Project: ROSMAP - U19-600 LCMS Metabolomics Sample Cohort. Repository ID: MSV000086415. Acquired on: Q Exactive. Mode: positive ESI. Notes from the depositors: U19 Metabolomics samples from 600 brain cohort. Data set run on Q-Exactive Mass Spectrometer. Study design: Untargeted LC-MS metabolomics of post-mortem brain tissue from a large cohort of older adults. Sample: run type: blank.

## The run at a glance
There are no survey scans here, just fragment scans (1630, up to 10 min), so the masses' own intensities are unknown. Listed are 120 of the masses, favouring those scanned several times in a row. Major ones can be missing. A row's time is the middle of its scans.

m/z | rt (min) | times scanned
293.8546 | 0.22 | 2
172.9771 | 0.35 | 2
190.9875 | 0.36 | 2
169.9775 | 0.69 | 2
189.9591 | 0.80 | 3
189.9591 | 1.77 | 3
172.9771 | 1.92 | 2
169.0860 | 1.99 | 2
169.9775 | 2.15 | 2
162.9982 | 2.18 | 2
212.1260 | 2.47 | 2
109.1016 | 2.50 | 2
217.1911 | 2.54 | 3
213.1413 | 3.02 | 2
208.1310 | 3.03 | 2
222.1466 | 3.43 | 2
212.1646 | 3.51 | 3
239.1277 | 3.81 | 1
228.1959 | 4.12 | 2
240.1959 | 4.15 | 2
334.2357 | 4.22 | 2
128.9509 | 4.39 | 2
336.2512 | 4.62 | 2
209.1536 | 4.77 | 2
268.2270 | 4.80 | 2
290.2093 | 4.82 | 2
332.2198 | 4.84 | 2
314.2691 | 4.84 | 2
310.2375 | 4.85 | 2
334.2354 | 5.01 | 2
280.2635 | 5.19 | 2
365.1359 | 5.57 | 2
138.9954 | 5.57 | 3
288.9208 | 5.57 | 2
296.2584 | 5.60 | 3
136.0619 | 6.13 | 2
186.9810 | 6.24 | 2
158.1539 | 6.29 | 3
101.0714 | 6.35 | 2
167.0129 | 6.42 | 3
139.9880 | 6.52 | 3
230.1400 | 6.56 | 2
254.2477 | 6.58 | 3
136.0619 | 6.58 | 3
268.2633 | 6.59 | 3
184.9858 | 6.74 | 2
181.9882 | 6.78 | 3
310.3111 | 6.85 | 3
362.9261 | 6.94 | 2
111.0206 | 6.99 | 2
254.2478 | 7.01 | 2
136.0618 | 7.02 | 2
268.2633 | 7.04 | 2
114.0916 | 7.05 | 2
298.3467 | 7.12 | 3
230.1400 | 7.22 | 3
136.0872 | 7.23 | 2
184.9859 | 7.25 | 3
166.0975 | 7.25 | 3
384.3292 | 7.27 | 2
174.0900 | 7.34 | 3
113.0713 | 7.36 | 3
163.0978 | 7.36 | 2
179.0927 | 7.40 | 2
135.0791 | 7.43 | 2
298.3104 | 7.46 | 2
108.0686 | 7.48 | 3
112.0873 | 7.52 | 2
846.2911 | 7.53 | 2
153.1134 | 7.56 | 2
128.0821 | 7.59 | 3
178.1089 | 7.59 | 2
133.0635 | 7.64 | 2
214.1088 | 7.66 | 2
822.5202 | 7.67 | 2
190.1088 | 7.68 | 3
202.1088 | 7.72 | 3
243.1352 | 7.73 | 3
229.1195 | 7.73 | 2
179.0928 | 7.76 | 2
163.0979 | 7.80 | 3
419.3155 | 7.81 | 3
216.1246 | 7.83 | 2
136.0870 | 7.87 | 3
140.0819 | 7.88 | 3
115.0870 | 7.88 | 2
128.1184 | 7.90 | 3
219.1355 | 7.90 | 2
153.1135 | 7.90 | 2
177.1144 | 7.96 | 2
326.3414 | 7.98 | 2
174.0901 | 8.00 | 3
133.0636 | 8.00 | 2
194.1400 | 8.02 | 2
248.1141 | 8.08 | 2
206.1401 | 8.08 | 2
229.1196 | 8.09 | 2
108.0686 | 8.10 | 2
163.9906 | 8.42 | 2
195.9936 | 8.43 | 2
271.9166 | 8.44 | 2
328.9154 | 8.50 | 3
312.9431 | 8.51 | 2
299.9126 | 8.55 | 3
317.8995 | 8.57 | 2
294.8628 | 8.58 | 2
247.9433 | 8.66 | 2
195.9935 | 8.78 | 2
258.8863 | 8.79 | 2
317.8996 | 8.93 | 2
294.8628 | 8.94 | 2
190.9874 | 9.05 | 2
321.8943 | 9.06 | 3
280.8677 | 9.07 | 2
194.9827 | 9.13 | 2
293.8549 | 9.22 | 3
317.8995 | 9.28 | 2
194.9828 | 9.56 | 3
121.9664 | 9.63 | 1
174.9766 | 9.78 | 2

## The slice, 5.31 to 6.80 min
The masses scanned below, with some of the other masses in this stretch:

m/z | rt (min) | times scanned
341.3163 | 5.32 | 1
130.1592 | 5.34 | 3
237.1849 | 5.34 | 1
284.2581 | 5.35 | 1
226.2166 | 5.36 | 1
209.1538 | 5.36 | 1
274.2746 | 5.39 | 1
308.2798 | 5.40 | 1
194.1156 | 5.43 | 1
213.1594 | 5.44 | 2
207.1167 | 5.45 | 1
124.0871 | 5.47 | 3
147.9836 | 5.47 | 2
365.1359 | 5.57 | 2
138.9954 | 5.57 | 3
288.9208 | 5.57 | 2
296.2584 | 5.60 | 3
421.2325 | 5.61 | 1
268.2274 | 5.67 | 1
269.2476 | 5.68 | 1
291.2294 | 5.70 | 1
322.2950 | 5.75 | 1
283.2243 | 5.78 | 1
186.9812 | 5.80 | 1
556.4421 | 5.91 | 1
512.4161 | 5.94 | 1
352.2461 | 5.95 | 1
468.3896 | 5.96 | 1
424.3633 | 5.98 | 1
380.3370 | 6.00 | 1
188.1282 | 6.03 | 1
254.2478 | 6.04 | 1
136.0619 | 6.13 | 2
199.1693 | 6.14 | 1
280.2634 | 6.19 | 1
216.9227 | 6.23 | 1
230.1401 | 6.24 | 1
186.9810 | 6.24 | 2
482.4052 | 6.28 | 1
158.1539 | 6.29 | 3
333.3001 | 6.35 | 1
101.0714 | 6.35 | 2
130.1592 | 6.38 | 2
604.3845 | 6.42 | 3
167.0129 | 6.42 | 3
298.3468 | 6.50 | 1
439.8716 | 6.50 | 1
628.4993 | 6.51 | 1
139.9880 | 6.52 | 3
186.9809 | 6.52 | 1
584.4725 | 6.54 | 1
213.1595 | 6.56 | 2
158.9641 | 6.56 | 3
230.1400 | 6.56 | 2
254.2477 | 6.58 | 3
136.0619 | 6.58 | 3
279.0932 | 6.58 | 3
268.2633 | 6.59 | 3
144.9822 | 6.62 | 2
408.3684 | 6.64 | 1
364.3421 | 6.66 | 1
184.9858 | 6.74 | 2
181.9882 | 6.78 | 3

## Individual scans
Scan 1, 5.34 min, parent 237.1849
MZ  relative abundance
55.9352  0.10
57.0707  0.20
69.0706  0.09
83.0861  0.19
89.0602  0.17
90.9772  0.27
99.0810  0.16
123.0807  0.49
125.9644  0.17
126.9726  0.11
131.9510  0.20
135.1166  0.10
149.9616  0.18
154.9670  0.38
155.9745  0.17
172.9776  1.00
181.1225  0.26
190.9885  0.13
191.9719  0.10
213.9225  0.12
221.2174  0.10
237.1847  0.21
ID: The ion is C15H25O2+. Some main peaks are unassigned, so the spectrum may be mixed.

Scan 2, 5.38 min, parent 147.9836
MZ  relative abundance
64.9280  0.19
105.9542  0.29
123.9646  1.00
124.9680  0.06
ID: Likely inorganic or metal-containing ion. Estimated probability 0.80.

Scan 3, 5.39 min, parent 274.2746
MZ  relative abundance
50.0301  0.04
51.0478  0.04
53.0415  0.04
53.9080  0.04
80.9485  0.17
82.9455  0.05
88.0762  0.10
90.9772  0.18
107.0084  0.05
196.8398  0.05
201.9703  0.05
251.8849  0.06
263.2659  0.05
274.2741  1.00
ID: Best ion formula, uncertain: C16H36NO2+.

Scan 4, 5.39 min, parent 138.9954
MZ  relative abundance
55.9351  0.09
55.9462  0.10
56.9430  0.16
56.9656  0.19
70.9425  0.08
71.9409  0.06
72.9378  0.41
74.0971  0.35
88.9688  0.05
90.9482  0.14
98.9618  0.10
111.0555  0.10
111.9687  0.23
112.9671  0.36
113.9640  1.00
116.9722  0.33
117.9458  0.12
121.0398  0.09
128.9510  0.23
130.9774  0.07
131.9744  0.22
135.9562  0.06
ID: Likely inorganic or metal-containing ion. Estimated probability 0.80.

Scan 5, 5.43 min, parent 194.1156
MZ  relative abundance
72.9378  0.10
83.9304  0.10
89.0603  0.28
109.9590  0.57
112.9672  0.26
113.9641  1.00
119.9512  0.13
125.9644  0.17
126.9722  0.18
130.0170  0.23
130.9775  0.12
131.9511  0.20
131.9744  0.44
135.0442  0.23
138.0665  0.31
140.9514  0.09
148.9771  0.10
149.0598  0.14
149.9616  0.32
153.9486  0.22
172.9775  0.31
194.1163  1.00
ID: Likely inorganic or metal-containing ion. A better scan would help confirm this. Estimated probability 0.78.

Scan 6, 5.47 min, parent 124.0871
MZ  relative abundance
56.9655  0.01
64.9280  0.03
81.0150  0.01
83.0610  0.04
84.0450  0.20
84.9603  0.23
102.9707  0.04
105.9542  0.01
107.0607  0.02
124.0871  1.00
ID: The ion is C6H10N3+. A better scan would help confirm this.

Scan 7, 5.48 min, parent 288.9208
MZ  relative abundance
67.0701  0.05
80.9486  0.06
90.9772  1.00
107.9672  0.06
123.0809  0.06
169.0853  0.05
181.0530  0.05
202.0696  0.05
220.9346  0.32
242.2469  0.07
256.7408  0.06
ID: Likely inorganic or metal-containing ion. A better scan would help confirm this. Estimated probability 0.75.

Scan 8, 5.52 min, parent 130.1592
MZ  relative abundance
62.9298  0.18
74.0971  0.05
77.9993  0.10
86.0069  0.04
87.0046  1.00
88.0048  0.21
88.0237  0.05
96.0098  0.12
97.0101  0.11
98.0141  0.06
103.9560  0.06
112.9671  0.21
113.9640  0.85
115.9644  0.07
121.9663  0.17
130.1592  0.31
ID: The ion is C8H20N+. A better scan would help confirm this. Some main peaks are unassigned, so the spectrum may be mixed.

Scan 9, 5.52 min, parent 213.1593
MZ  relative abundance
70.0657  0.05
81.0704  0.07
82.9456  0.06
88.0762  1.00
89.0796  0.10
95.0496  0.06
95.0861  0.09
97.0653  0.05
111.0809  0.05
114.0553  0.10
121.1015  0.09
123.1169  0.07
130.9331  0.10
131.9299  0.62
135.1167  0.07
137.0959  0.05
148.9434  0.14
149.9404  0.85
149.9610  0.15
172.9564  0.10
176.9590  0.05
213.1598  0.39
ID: Likely formula C11H20N2O2 ([M+H]+, ion C11H21N2O2+).

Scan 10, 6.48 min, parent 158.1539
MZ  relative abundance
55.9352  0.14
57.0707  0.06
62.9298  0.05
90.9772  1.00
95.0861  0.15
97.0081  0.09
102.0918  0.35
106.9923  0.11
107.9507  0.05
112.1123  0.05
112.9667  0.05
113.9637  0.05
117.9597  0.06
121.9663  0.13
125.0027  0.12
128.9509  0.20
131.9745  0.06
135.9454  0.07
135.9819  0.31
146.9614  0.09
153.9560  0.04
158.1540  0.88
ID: The ion is C9H20NO+. A better scan would help confirm this. Some main peaks are unassigned, so the spectrum may be mixed.

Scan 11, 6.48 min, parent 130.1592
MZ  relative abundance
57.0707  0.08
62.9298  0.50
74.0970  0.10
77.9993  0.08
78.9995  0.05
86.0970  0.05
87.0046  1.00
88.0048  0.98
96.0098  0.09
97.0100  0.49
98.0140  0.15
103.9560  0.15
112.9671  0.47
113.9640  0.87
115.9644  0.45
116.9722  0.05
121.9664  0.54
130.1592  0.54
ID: Best ion formula, uncertain: C8H20N+. A better scan would help confirm this. Some main peaks are unassigned, so the spectrum may be mixed.

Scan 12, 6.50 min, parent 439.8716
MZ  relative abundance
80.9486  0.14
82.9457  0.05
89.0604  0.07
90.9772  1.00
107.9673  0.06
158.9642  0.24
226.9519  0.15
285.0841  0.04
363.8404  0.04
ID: Likely inorganic or metal-containing ion. Estimated probability 0.65.

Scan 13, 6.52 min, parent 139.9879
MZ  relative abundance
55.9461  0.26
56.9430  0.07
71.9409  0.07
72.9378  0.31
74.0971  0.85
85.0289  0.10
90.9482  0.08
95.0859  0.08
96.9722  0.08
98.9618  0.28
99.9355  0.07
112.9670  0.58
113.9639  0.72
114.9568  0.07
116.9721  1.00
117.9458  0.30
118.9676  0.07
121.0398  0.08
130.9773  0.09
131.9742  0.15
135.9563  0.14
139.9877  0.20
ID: Likely inorganic or metal-containing ion. Estimated probability 0.80.

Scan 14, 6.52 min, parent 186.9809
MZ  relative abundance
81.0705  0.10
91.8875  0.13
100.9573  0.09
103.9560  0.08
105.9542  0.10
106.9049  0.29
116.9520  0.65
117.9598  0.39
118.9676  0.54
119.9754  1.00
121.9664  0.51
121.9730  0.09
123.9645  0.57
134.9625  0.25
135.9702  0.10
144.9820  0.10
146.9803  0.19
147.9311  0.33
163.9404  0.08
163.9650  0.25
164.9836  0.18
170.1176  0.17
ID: Likely inorganic or metal-containing ion. Estimated probability 0.80.

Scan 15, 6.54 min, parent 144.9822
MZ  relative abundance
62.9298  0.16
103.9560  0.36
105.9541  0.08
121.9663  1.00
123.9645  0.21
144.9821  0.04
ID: Likely inorganic or metal-containing ion. Estimated probability 0.80.

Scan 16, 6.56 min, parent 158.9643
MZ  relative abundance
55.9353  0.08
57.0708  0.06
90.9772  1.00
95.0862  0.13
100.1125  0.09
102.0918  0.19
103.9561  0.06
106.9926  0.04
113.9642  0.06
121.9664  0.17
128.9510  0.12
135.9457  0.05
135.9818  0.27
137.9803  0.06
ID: Likely salt cluster ion. A better scan would help confirm this. Estimated probability 0.78.

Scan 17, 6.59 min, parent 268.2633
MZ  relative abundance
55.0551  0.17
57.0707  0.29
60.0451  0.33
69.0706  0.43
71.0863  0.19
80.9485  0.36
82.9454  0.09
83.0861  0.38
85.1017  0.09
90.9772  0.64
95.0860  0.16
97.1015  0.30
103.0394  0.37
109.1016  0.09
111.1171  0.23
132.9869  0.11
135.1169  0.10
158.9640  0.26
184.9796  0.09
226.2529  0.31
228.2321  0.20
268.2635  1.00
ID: Best ion formula, uncertain: C17H34NO+. Estimated probability 0.80.
Ranked candidates for C17H33NO [M+H]+: N-[(E)-pentadec-2-enyl]acetamide, CCCCCCCCCCCCC=CCNC(C)=O (0.20); something else (0.80)
Fragment ions: m/z 268.2635 C17H34NO+ (precursor); m/z 228.2321 C14H30NO+; m/z 226.2529 C15H32N+; m/z 135.1169 C10H15+; m/z 111.1171 C8H15+; m/z 109.1016 C8H13+; m/z 97.1015 C7H13+; m/z 95.0860 C7H11+; m/z 85.1017 C6H13+; m/z 83.0861 C6H11+; m/z 71.0863 C5H11+; m/z 69.0706 C5H9+; m/z 60.0451 C2H6NO+; m/z 57.0707 C4H9+; m/z 55.0551 C4H7+

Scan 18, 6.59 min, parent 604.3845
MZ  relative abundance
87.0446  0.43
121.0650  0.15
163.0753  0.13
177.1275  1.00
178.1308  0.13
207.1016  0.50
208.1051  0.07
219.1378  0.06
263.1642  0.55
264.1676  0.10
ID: [M+NH4]+ of C34H50O8, probably Cc1cc(CCC(=O)OCCOCCOCCOC(=O)CCc2cc(C)c(O)c(C(C)(C)C)c2)cc(C(C)(C)C)c1O. Estimated probability 0.85.
Ranked candidates for C34H50O8 [M+NH4]+: Cc1cc(CCC(=O)OCCOCCOCCOC(=O)CCc2cc(C)c(O)c(C(C)(C)C)c2)cc(C(C)(C)C)c1O (0.85); something else (0.15)
Fragment ions: m/z 263.1642 C16H23O3+ from *CCOC(=O)CCc1cc(C)c(O)c(C(C)(C)C)c1; m/z 219.1378 C14H19O2+ from *C(=O)CCc1cc(C)c(O)c(C(C)(C)C)c1; m/z 207.1016 C12H15O3+; m/z 177.1275 C12H17O+ from *Cc1cc(C)c(O)c(C(C)(C)C)c1; m/z 163.0753 C10H11O2+; m/z 121.0650 C8H9O+; m/z 87.0446 C4H7O2+

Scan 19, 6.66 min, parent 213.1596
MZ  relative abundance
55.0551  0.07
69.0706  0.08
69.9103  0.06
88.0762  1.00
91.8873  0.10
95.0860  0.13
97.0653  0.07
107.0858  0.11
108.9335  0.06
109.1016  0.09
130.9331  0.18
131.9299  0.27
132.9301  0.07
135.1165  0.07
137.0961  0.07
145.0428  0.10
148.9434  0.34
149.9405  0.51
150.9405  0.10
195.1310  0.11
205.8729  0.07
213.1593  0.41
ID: Likely formula C11H20N2O2 ([M+H]+, ion C11H21N2O2+).

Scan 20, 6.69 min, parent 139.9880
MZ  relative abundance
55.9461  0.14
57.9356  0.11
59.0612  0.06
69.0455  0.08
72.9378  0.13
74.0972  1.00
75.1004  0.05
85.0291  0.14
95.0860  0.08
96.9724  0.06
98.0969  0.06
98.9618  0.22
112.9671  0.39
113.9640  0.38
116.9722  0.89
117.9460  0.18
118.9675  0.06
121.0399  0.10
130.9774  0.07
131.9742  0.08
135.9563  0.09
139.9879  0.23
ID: Likely inorganic or metal-containing ion. A better scan would help confirm this. Estimated probability 0.78.

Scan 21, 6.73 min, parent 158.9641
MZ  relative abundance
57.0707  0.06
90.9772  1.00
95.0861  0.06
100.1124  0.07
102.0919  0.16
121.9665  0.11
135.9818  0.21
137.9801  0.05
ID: Likely salt cluster ion. A better scan would help confirm this. Estimated probability 0.78.

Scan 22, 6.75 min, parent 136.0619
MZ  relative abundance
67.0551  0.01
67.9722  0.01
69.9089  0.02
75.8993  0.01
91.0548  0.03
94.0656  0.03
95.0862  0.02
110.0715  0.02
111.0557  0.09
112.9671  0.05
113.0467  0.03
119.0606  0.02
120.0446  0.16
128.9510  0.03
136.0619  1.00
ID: The ion is C5H6N5+. A better scan would help confirm this.

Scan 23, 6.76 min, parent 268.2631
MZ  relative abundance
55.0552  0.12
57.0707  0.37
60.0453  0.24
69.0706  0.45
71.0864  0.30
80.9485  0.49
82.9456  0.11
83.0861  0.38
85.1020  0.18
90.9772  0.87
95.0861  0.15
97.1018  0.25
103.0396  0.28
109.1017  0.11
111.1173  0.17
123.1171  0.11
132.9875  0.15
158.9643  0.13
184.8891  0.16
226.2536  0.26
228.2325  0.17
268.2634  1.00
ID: The ion is C17H34NO+. Estimated probability 0.99.
Fragment ions: m/z 268.2634 C17H34NO+ (precursor); m/z 228.2325 C14H30NO+; m/z 226.2536 C15H32N+; m/z 123.1171 C9H15+; m/z 111.1173 C8H15+; m/z 109.1017 C8H13+; m/z 97.1018 C7H13+; m/z 95.0861 C7H11+; m/z 85.1020 C6H13+; m/z 83.0861 C6H11+; m/z 71.0864 C5H11+; m/z 69.0706 C5H9+; m/z 60.0453 C2H6NO+; m/z 57.0707 C4H9+; m/z 55.0552 C4H7+

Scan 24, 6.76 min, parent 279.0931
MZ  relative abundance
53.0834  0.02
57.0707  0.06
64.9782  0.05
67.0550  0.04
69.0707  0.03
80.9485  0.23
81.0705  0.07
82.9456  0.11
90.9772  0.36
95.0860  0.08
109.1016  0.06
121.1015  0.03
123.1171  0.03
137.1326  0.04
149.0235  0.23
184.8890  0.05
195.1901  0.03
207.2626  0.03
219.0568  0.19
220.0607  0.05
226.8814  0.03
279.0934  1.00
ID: The ion is C18H16OP+. Some main peaks are unassigned, so the spectrum may be mixed.

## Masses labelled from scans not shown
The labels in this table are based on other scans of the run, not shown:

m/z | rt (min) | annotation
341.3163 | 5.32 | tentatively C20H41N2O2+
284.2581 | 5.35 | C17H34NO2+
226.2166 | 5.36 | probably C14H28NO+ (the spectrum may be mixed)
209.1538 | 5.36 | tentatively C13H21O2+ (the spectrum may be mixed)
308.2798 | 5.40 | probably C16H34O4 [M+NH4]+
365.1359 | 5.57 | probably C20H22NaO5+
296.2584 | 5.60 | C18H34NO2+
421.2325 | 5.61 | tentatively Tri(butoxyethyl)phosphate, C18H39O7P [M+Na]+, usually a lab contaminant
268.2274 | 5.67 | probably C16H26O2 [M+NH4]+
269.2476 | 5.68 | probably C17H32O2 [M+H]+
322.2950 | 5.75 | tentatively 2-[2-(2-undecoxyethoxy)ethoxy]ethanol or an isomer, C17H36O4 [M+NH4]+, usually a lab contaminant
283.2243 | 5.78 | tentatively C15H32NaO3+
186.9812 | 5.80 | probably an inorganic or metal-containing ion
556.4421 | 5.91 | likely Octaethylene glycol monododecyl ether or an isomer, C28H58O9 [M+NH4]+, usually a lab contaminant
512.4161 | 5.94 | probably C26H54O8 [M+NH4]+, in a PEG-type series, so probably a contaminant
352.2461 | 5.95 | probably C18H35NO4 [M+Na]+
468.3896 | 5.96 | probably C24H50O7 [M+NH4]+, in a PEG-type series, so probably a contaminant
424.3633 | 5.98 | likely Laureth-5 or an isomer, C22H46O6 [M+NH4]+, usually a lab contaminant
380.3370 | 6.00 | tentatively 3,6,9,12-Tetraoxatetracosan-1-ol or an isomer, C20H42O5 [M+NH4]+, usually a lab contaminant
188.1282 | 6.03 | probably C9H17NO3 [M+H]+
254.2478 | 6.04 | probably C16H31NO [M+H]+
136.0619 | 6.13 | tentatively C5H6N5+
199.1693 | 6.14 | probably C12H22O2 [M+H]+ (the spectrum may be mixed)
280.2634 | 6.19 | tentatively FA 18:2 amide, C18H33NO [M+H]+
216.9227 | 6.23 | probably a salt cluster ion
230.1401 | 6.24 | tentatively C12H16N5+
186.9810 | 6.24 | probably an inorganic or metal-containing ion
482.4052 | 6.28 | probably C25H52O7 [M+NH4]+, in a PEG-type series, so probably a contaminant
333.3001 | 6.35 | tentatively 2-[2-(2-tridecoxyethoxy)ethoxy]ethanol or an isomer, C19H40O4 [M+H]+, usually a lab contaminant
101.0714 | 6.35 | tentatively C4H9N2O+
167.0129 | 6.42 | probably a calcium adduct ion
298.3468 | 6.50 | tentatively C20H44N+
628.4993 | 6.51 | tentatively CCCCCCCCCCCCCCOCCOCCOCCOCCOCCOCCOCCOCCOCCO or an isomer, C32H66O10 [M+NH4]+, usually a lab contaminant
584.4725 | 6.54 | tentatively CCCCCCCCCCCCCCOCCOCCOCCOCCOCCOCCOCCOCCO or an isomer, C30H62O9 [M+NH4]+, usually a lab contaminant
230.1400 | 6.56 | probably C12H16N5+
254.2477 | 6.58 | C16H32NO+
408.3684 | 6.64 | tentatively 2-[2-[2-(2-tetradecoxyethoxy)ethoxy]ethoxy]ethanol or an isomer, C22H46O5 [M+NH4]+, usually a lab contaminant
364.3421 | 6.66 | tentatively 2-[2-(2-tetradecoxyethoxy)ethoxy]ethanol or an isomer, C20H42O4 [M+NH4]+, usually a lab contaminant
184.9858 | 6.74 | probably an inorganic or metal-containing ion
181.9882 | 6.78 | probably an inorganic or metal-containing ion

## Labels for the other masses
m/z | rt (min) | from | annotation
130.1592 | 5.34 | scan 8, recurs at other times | probably C8H20N+ (the spectrum may be mixed) (perhaps background, or a peak's tail)
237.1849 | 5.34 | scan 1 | probably C15H25O2+ (the spectrum may be mixed)
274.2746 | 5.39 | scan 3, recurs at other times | tentatively C16H36NO2+ (perhaps background, or a peak's tail)
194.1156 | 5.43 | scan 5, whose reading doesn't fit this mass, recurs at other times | unknown (perhaps background, or a peak's tail)
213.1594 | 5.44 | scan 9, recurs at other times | probably C11H20N2O2 [M+H]+ (perhaps background, or a peak's tail)
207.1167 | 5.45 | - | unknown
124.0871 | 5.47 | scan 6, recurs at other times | probably C6H10N3+ (perhaps background, or a peak's tail)
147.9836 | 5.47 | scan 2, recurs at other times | probably an inorganic or metal-containing ion (perhaps background, or a peak's tail)
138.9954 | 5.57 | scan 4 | probably an inorganic or metal-containing ion
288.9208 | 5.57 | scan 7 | probably an inorganic or metal-containing ion
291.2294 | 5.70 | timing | probably [M+Na]+ of the molecule that gives 269.2476 (C17H32O2)
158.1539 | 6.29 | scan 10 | probably C9H20NO+ (the spectrum may be mixed)
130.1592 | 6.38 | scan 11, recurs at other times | tentatively C8H20N+ (the spectrum may be mixed) (perhaps background, or a peak's tail)
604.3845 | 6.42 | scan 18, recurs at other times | likely Cc1cc(CCC(=O)OCCOCCOCCOC(=O)CCc2cc(C)c(O)c(C(C)(C)C)c2)cc(C(C)(C)C)c1O, C34H50O8 [M+NH4]+, usually a lab contaminant (perhaps background, or a peak's tail)
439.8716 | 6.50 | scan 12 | probably an inorganic or metal-containing ion
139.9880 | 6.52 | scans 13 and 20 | probably an inorganic or metal-containing ion
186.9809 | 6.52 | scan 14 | probably an inorganic or metal-containing ion
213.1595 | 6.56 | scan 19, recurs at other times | probably C11H20N2O2 [M+H]+ (perhaps background, or a peak's tail)
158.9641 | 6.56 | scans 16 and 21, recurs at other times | probably a salt cluster ion (perhaps background, or a peak's tail)
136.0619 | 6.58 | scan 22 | probably C5H6N5+
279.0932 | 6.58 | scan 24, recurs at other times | probably C18H16OP+ (the spectrum may be mixed) (perhaps background, or a peak's tail)
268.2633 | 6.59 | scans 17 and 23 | tentatively C17H34NO+
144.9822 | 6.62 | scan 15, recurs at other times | probably an inorganic or metal-containing ion (perhaps background, or a peak's tail)

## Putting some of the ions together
- At 5.68 min, 2 masses probably come from one molecule, C17H32O2: 269.2476 [M+H]+ and 291.2294 [M+Na]+.